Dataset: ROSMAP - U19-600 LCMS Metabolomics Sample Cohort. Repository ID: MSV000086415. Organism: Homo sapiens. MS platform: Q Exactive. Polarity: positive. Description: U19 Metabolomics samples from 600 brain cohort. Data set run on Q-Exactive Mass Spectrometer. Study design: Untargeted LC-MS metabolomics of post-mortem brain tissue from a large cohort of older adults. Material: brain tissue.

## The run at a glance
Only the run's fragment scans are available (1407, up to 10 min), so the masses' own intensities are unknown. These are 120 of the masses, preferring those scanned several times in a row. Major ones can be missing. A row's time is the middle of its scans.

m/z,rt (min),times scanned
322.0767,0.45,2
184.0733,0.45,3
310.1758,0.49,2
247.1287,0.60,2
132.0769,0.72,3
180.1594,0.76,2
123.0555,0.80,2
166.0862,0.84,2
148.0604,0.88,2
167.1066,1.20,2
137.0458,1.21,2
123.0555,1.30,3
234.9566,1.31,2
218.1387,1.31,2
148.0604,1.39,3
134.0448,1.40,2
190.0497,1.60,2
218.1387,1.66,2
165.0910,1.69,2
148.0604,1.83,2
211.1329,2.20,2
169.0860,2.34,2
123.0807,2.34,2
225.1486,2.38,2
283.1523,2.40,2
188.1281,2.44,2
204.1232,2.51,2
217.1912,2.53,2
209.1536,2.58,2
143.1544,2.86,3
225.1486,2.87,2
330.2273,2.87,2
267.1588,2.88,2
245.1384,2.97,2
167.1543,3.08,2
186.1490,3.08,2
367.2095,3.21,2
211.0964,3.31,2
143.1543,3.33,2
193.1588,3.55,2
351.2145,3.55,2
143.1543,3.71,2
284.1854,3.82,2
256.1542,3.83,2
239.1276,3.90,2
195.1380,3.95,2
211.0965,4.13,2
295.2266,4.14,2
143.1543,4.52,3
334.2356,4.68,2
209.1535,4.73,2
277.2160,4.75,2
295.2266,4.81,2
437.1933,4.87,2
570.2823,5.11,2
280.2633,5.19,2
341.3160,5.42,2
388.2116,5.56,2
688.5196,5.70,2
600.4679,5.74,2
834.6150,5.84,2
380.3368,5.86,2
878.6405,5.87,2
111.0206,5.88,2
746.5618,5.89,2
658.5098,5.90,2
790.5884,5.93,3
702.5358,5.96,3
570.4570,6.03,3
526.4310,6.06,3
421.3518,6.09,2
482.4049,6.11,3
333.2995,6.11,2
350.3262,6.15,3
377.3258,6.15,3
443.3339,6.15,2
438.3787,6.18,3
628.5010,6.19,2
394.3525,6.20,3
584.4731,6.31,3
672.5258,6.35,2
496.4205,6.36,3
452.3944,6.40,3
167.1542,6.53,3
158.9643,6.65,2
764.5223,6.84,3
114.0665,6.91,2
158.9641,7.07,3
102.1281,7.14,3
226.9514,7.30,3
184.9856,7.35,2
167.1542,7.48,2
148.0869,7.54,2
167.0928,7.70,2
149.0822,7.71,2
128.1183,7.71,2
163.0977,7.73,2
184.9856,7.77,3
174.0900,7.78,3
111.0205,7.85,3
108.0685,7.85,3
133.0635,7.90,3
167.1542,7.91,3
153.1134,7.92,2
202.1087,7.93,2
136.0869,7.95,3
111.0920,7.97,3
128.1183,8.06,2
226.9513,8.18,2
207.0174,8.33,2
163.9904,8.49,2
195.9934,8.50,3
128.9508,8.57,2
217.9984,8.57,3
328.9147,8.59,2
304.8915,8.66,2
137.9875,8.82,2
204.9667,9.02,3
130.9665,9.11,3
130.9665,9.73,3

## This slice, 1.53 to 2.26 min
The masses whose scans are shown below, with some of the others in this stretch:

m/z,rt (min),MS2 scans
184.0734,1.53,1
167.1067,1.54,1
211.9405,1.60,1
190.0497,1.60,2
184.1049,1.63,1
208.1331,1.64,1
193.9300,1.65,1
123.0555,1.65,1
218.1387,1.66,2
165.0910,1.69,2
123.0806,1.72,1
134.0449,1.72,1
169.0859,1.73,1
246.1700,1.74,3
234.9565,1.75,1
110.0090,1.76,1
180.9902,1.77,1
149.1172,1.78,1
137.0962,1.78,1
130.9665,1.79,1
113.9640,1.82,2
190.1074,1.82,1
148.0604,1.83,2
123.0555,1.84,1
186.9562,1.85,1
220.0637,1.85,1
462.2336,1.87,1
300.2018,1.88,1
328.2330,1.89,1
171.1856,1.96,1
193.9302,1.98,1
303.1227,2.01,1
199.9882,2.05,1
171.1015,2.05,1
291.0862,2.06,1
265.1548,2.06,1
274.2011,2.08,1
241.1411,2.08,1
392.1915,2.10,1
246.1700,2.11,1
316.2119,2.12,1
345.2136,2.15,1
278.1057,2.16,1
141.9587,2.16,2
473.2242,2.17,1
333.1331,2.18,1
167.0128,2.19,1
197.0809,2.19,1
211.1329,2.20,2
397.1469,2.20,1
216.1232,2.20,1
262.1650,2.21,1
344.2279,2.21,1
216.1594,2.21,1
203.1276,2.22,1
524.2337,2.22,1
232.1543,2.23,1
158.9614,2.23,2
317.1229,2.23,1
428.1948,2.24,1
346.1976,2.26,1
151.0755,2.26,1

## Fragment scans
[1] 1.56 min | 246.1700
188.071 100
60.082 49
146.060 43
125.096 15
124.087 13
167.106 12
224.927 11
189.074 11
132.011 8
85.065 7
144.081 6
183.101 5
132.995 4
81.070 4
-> Ion formula C12H24NO4+; adduct and structure open. A better scan would help confirm this. Some main peaks are unassigned, so the spectrum may be mixed.

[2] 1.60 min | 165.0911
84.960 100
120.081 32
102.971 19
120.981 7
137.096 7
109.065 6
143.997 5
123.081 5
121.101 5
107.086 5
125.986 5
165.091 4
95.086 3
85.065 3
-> Small ions: 137.096 C9H13O+, 123.081 C8H11O+, 121.101 C9H13+, 120.081 C8H10N+, 109.065 C7H9O+. Commonly read as 120.081 (phenylalanine immonium), though other structures fit.

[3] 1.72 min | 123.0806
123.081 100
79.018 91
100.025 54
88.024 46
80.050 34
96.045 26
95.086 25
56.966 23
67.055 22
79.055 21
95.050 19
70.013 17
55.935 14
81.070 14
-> Ion C8H11O+, likely [M+H]+ of C8H10O; structure open.

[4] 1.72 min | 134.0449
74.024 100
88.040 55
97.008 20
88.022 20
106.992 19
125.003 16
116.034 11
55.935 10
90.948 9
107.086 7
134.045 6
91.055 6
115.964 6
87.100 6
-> [M+H]+ of C4H7NO4: Aspartic acid, NC(CC(=O)O)C(=O)O. Class: Carboxylic acids and derivatives.
Possible structures for C4H7NO4 [M+H]+ (probability):
Aspartic acid, NC(CC(=O)O)C(=O)O: 94%
none of these: 6%
Peak formulas, by exact mass:
74.024: C2H4NO2+ (loss of C2H4O2)
88.040: C3H6NO2+ (loss of CH2O2)
116.034: C4H6NO3+ (loss of H2O)
134.045: precursor

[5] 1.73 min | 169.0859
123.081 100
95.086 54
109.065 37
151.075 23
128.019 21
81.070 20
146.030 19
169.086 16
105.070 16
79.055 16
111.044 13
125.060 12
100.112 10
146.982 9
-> Ion C9H13O3+, likely [M+H]+ of C9H12O3; structure open.
Peak formulas, by exact mass:
79.055: C6H7+ (loss of C3H6O3)
81.070: C6H9+ (loss of C3H4O3)
95.086: C7H11+ (loss of C2H2O3)
105.070: C8H9+ (loss of CH2O2 + H2O)
109.065: C7H9O+ (loss of C2H4O2)
111.044: C6H7O2+ (loss of C3H6O)
123.081: C8H11O+ (loss of CH2O2)
125.060: C7H9O2+ (loss of C2H4O)
151.075: C9H11O2+ (loss of H2O)
169.086: precursor

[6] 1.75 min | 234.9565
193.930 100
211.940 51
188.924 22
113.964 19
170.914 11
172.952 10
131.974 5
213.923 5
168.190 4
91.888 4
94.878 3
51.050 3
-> Likely inorganic or metal-containing ion.

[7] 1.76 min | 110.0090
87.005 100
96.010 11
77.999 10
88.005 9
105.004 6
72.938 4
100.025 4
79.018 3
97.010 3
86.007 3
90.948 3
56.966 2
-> Probably not a sample metabolite as such: magnesium adduct ion, MgC3H4NO2+.

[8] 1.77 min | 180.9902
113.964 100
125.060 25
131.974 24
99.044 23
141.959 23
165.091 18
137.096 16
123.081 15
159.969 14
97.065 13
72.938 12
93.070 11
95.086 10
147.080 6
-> Likely inorganic or metal-containing ion. A better scan would help confirm this.

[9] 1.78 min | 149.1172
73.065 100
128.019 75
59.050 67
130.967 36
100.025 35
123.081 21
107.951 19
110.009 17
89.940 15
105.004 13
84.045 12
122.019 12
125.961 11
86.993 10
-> Ion C7H17O3+, likely [M+H]+ of C7H16O3; structure open. Some main peaks are unassigned, so the spectrum may be mixed.

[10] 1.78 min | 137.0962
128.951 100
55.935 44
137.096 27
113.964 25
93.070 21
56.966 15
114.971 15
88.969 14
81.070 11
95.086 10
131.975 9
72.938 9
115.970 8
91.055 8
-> Ion C9H13O+, likely [M+H]+ of C9H12O; structure open. Some main peaks are unassigned, so the spectrum may be mixed.

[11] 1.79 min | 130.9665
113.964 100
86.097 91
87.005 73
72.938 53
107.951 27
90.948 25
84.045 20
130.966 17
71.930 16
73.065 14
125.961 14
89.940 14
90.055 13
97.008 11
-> Probably not a sample metabolite as such: iron adduct ion, FeC2H5NO2+.

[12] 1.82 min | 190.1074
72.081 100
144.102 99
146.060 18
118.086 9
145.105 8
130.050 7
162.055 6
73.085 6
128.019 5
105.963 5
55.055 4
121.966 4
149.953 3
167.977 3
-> Ion formula C8H16NO4+; adduct and structure open. Class: Carboxylic acids and derivatives.
Peak formulas, by exact mass:
55.055: C4H7+ (loss of C4H9NO4)
72.081: C4H10N+ (loss of C4H6O4)
118.086: C5H12NO2+ (loss of C3H4O2)
130.050: C5H8NO3+ (loss of C3H8O)
144.102: C7H14NO2+ (loss of CH2O2)

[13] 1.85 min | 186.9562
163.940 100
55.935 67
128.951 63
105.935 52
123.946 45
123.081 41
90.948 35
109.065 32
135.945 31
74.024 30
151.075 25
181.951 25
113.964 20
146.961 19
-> Likely inorganic or metal-containing ion.

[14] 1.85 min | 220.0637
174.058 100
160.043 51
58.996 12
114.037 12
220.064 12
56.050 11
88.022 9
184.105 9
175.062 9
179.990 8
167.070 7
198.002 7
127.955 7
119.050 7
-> Ion C8H14NO4S+, likely [M+H]+ of C8H13NO4S; structure open. Class: Carboxylic acids and derivatives.
Possible structures for C8H13NO4S [M+H]+ (probability):
COC(=O)C(C)N1CSCC1C(=O)O (in silico): 16%
none of these: 84%
Peak formulas, by exact mass:
56.050: C3H6N+ (loss of C5H8O4S)
58.996: C2H3S+ (loss of C6H11NO4)
88.022: C3H6NS+ (loss of C5H8O4)
114.037: C5H8NS+ (loss of C3H6O4)
119.050: C8H7O+
160.043: C6H10NO2S+ (loss of C2H4O2)
174.058: C7H12NO2S+ (loss of CH2O2)
220.064: precursor

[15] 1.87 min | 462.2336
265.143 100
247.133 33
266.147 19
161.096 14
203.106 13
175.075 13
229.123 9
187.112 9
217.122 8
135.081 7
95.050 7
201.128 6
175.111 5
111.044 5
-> Ion C21H36NO10+, likely [M+NH4]+ of C21H32O10; structure open. Class: Prenol lipids.
Possible structures for C21H32O10 [M+NH4]+ (probability):
dihydrophaseic acid 4-O-glucoside, CC(C=CC1(O)C2(C)COC1(C)CC(OC1OC(CO)C(O)C(O)C1O)C2)=CC(=O)O: 43%
CC1C2(OC3OC(CO)C(O)C(O)C3O)CC34CC(=O)OC3(CC(O)C4C)C1(C)CO2: 11%
none of these: 46%
Peak formulas, by exact mass:
95.050: C6H7O+
111.044: C6H7O2+
135.081: C9H11O+
161.096: C11H13O+
175.075: C11H11O2+
175.111: C12H15O+
187.112: C13H15O+
201.128: C14H17O+
203.106: C13H15O2+
217.122: C14H17O2+
229.123: C15H17O2+
247.133: C15H19O3+
265.143: C15H21O4+ (loss of C6H15NO6)

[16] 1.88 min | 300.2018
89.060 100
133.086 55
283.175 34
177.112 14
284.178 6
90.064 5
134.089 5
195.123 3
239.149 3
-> [M+NH4]+ of C12H26O7: Hexaethylene glycol, OCCOCCOCCOCCOCCOCCO. Class: Organooxygen compounds.
Possible structures for C12H26O7 [M+NH4]+ (probability):
Hexaethylene glycol, OCCOCCOCCOCCOCCOCCO: 94%
none of these: 6%
Peak formulas, by exact mass:
89.060: C4H9O2+ (piece *CCOCCO)
133.086: C6H13O3+ (piece *CCOCCOCCO)
283.175: C12H27O7+ (loss of NH3)

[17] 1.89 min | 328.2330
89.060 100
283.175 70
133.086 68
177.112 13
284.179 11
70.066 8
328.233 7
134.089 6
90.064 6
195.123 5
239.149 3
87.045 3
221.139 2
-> [M+NH4]+ of C14H30O7; best candidate, uncertain: CCOCCOCCOCCOCCOCCOCCO. Class: Organooxygen compounds.
Possible structures for C14H30O7 [M+NH4]+ (probability):
CCOCCOCCOCCOCCOCCOCCO: 62%
none of these: 38%
Peak formulas, by exact mass:
89.060: C4H9O2+
133.086: C6H13O3+
177.112: C8H17O4+
195.123: C8H19O5+ (loss of C6H15NO2)
283.175: C12H27O7+ (loss of C2H7N)
328.233: precursor

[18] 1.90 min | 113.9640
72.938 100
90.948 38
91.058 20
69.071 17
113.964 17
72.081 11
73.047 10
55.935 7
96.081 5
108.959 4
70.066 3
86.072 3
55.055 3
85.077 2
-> Probably not a sample metabolite as such: iron adduct ion, FeC2H4NO+.

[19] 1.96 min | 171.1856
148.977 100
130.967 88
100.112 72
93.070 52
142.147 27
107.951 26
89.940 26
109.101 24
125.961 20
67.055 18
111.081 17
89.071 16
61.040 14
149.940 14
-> Ion formula C10H23N2+; adduct and structure open. A better scan would help confirm this. Some main peaks are unassigned, so the spectrum may be mixed.

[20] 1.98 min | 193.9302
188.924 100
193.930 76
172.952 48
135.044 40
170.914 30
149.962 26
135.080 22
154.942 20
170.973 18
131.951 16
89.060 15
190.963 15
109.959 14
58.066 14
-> Likely inorganic or metal-containing ion.

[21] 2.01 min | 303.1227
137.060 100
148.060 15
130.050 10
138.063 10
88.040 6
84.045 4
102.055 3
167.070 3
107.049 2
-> Ion C17H19O5+, likely [M+H]+ of C17H18O5; structure open.
Peak formulas, by exact mass:
137.060: C8H9O2+ (loss of C9H10O3)

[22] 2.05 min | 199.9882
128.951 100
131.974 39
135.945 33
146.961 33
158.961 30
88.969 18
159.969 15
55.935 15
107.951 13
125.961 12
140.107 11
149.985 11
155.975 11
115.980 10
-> Likely inorganic or metal-containing ion.

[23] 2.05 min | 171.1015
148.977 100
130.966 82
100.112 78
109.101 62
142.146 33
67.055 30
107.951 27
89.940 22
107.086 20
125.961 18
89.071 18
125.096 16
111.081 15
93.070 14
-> Ion C9H15O3+, likely [M+H]+ of C9H14O3; structure open. Some main peaks are unassigned, so the spectrum may be mixed.

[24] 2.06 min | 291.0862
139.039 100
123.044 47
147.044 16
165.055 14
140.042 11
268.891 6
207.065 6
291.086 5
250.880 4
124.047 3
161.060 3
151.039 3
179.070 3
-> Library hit: epicatechin; C15H14O6; [M+H]+; Oc1cc(O)c2c(c1)OC(c1ccc(O)c(O)c1)C(O)C2. Could also be 3`,4,4`,5,7-Pentahydroxyflavan (Oc1cc(O)c2c(c1)OC(c1ccc(O)c(O)c1)CC2O). Class: Flavonoids.
Peak formulas, by exact mass:
123.044: C7H7O2+ (loss of C8H8O4)
139.039: C7H7O3+ (loss of C8H8O3)
147.044: C9H7O2+ (loss of C6H8O4)
151.039: C8H7O3+ (loss of C7H8O3)
161.060: C10H9O2+ (loss of C5H6O4)
165.055: C9H9O3+ (loss of C6H6O3)
179.070: C10H11O3+ (loss of C5H4O3)
207.065: C11H11O4+ (loss of C4H4O2)
291.086: precursor

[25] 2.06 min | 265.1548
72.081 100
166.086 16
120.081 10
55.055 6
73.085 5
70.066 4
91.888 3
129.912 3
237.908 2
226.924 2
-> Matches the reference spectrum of Valylphenylalanine. Formula C14H20N2O3, ion [M+H]+, structure CC(C)C(N)C(=O)NC(Cc1ccccc1)C(=O)O. Stereochemistry is not determined. Class: Organic acids and derivatives / Carboxylic acids and derivatives.
Peak formulas, by exact mass:
55.055: C4H7+
70.066: C4H8N+ (loss of C10H13NO3)
72.081: C4H10N+ valine immonium
120.081: C8H10N+ phenylalanine immonium
166.086: C9H12NO2+ (piece *NC(Cc1ccccc1)C(=O)O)

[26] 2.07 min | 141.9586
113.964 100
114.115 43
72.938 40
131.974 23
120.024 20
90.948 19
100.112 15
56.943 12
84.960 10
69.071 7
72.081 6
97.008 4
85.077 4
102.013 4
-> Likely inorganic or metal-containing ion.

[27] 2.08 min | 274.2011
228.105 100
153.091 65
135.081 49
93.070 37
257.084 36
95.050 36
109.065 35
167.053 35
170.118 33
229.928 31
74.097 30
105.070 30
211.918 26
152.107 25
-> Ion formula probably C14H28NO4+. A better scan would help confirm this.

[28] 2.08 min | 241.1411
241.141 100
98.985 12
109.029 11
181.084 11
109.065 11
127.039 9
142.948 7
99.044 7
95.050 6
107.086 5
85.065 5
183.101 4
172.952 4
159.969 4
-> Ion formula probably C11H22NaO4+. A better scan would help confirm this.

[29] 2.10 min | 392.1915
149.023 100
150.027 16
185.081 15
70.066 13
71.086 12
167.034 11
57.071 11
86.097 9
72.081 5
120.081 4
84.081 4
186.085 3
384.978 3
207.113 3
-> Ion formula probably C17H30NO9+.
Peak formulas, by exact mass:
57.071: C4H9+
71.086: C5H11+
149.023: C8H5O3+
167.034: C8H7O4+
185.081: C9H13O4+

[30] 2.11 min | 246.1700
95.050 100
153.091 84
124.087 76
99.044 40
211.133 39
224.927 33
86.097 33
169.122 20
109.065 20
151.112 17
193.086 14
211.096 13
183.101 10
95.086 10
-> Ion formula C12H24NO4+; adduct and structure open.
Peak formulas, by exact mass:
95.050: C6H7O+
95.086: C7H11+ (loss of C5H13NO4)
99.044: C5H7O2+ (loss of C7H17NO2)
109.065: C7H9O+
151.112: C10H15O+
153.091: C9H13O2+
169.122: C10H17O2+ (loss of C2H7NO2)
183.101: C10H15O3+
211.133: C12H19O3+ (loss of H2O + NH3)

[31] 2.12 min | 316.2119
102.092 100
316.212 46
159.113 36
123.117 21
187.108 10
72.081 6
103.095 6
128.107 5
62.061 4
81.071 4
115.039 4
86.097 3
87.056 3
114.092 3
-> Ion formula probably C16H30NO5+. A better scan would help confirm this.
Peak formulas, by exact mass:
62.061: C2H8NO+
72.081: C4H10N+
81.071: C6H9+
102.092: C5H12NO+
123.117: C9H15+ (loss of C7H15NO5)
128.107: C7H14NO+ (loss of C9H16O4)
316.212: precursor

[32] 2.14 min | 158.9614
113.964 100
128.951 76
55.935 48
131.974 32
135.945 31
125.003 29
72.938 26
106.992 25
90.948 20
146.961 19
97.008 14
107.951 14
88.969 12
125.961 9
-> Likely salt cluster ion.

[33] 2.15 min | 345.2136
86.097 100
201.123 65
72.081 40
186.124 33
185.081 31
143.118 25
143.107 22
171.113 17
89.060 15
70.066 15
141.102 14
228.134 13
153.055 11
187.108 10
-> Ion C15H29N4O5+, likely [M+H]+ of C15H28N4O5; structure open.
Peak formulas, by exact mass:
70.066: C4H8N+
72.081: C4H10N+
86.097: C5H12N+
89.060: C4H9O2+
141.102: C7H13N2O+
143.107: C8H15O2+
143.118: C7H15N2O+
153.055: C8H9O3+ (loss of C7H20N4O2)
171.113: C8H15N2O2+ (loss of C7H14N2O3)
185.081: C9H13O4+ (loss of C6H16N4O)
186.124: C8H16N3O2+ (loss of C7H13NO3)
187.108: C8H15N2O3+ (loss of C7H14N2O2)
201.123: C9H17N2O3+ (loss of C6H12N2O2)
228.134: C10H18N3O3+ (loss of C5H11NO2)

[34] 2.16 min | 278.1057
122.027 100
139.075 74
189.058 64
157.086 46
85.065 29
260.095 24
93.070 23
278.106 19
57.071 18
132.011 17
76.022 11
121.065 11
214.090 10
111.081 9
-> Ion C11H20NO5S+, likely [M+H]+ of C11H19NO5S; structure open. Class: Carboxylic acids and derivatives.
Peak formulas, by exact mass:
57.071: C4H9+
76.022: C2H6NS+
85.065: C5H9O+ (loss of C6H11NO4S)
93.070: C7H9+ (loss of C4H11NO5S)
111.081: C7H11O+ (loss of C4H9NO4S)
121.065: C8H9O+
122.027: C3H8NO2S+ (loss of C8H12O3)
132.011: C4H6NO2S+ (loss of C7H14O3)
139.075: C8H11O2+ (loss of C3H9NO3S)
157.086: C8H13O3+ (loss of C3H7NO2S)
189.058: C8H13O3S+ (loss of C3H7NO2)
214.090: C10H16NO2S+ (loss of CH2O2 + H2O)
260.095: C11H18NO4S+ (loss of H2O)
278.106: precursor

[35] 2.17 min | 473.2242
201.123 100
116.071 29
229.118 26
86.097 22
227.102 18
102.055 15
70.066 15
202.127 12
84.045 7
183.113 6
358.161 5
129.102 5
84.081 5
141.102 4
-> Ion C20H33N4O9+, likely [M+H]+ of C20H32N4O9; structure open.
Possible structures for C20H32N4O9 [M+H]+ (probability):
CC(C)CC(NC(=O)C(N)CC(=O)O)C(=O)NC(CCC(=O)O)C(=O)N1CCCC1C(=O)O (in silico): 9%
CCC(C)C(NC(=O)C(N)CC(=O)O)C(=O)NC(CCC(=O)O)C(=O)N1CCCC1C(=O)O (in silico): 5%
none of these: 86%
Peak formulas, by exact mass:
70.066: C4H8N+
84.045: C4H6NO+
84.081: C5H10N+
86.097: C5H12N+
102.055: C4H8NO2+
116.071: C5H10NO2+
129.102: C6H13N2O+
141.102: C7H13N2O+
183.113: C9H15N2O2+
201.123: C9H17N2O3+
227.102: C10H15N2O4+
229.118: C10H17N2O4+
358.161: C15H24N3O7+ (loss of C5H9NO2)

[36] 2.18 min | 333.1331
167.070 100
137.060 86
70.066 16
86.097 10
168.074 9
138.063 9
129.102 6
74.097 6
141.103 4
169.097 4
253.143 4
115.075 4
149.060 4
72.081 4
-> The ion at 167.070 would be the monomer if this is a proton-bound dimer. Small ions: 129.102 C6H13N2O+, 86.097 C5H12N+, 74.097 C4H12N+.

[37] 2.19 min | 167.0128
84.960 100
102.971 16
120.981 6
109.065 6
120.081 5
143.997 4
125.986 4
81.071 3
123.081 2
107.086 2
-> Likely inorganic or metal-containing ion.

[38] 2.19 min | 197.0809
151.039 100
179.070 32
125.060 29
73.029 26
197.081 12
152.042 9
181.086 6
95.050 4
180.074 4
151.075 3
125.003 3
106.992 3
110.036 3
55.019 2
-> Ion formula C10H13O4+; adduct and structure open. Class: Organooxygen compounds.
Peak formulas, by exact mass:
73.029: C3H5O2+ (loss of C7H8O2)
95.050: C6H7O+ (loss of C4H6O3)
125.060: C7H9O2+ (loss of C3H4O2)
151.039: C8H7O3+ (loss of C2H6O)
179.070: C10H11O3+ (loss of H2O)
197.081: precursor

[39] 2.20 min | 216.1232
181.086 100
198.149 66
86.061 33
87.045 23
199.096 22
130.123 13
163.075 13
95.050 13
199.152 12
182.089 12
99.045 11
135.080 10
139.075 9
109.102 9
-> Ion formula C10H18NO4+; adduct and structure open.
Peak formulas, by exact mass:
87.045: C4H7O2+ (loss of C6H11NO2)
95.050: C6H7O+ (loss of C4H11NO3)
99.045: C5H7O2+ (loss of C5H11NO2)
109.102: C8H13+ (loss of C2H5NO4)
135.080: C9H11O+
139.075: C8H11O2+ (loss of C2H7NO2)
163.075: C10H11O2+ (loss of 2 H2O + NH3)
181.086: C10H13O3+ (loss of H2O + NH3)
199.096: C10H15O4+ (loss of NH3)

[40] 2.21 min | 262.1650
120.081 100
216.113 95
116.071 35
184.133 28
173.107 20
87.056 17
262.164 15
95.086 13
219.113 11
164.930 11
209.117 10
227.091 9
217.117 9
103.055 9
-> Ion formula C12H24NO5+; adduct and structure open. A better scan would help confirm this.
Peak formulas, by exact mass:
95.086: C7H11+ (loss of C5H13NO5)
103.055: C8H7+
184.133: C10H18NO2+ (loss of C2H6O3)
209.117: C12H17O3+ (loss of 2 H2O + NH3)
262.164: precursor

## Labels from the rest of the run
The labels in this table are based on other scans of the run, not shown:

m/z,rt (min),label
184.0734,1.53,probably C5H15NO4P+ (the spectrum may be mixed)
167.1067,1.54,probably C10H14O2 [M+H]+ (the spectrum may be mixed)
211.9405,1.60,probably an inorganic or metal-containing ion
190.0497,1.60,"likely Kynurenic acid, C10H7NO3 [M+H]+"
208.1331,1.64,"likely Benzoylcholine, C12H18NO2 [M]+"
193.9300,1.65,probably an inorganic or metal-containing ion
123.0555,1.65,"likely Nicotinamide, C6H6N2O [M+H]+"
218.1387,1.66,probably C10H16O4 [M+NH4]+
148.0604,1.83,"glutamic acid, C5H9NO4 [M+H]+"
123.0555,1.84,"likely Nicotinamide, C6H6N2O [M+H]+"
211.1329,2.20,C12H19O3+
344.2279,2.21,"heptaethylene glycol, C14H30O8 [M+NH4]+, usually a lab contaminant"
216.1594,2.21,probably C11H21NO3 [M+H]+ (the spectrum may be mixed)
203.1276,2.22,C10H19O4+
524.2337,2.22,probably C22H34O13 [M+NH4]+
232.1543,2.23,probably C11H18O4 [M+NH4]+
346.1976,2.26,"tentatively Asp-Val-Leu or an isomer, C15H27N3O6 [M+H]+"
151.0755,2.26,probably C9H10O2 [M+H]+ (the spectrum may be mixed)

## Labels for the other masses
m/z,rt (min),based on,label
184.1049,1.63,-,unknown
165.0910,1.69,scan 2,unknown
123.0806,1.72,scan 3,probably C8H10O [M+H]+
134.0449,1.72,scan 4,"Aspartic acid, C4H7NO4 [M+H]+"
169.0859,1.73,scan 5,probably C9H12O3 [M+H]+
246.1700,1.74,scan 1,probably C12H24NO4+ (the spectrum may be mixed)
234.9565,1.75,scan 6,probably an inorganic or metal-containing ion
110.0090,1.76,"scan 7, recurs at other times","probably a magnesium adduct ion (perhaps background, or a peak's tail)"
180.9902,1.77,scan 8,probably an inorganic or metal-containing ion
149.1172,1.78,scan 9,probably C7H16O3 [M+H]+ (the spectrum may be mixed)
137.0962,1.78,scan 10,probably C9H12O [M+H]+ (the spectrum may be mixed)
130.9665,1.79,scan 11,probably an iron adduct ion
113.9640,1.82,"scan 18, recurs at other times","probably an iron adduct ion (perhaps background, or a peak's tail)"
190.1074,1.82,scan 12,C8H16NO4+
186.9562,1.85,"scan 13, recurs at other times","probably an inorganic or metal-containing ion (perhaps background, or a peak's tail)"
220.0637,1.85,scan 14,probably C8H13NO4S [M+H]+
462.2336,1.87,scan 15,probably C21H32O10 [M+NH4]+
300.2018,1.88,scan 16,"Hexaethylene glycol, C12H26O7 [M+NH4]+, usually a lab contaminant"
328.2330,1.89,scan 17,"tentatively CCOCCOCCOCCOCCOCCOCCO, C14H30O7 [M+NH4]+, usually a lab contaminant"
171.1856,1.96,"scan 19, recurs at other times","probably C10H23N2+ (the spectrum may be mixed) (perhaps background, or a peak's tail)"
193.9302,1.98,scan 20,probably an inorganic or metal-containing ion
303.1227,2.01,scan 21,probably C17H18O5 [M+H]+
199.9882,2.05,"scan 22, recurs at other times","probably an inorganic or metal-containing ion (perhaps background, or a peak's tail)"
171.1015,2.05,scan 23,probably C9H14O3 [M+H]+ (the spectrum may be mixed)
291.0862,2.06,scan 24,"putatively epicatechin or an isomer, C15H14O6 [M+H]+"
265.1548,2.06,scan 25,"putatively Valylphenylalanine, C14H20N2O3 [M+H]+"
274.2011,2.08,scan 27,tentatively C14H28NO4+
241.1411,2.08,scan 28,tentatively C11H22NaO4+
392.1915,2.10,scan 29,tentatively C17H30NO9+
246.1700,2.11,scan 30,C12H24NO4+
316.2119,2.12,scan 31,tentatively C16H30NO5+
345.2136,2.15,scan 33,probably C15H28N4O5 [M+H]+
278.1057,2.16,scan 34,probably C11H19NO5S [M+H]+
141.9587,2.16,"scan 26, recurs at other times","probably an inorganic or metal-containing ion (perhaps background, or a peak's tail)"
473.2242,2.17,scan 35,probably C20H32N4O9 [M+H]+
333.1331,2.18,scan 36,unknown
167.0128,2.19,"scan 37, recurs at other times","probably an inorganic or metal-containing ion (perhaps background, or a peak's tail)"
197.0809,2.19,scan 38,C10H13O4+
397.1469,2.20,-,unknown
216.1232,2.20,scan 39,C10H18NO4+
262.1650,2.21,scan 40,probably C12H24NO5+
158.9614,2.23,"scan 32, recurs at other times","probably a salt cluster ion (perhaps background, or a peak's tail)"
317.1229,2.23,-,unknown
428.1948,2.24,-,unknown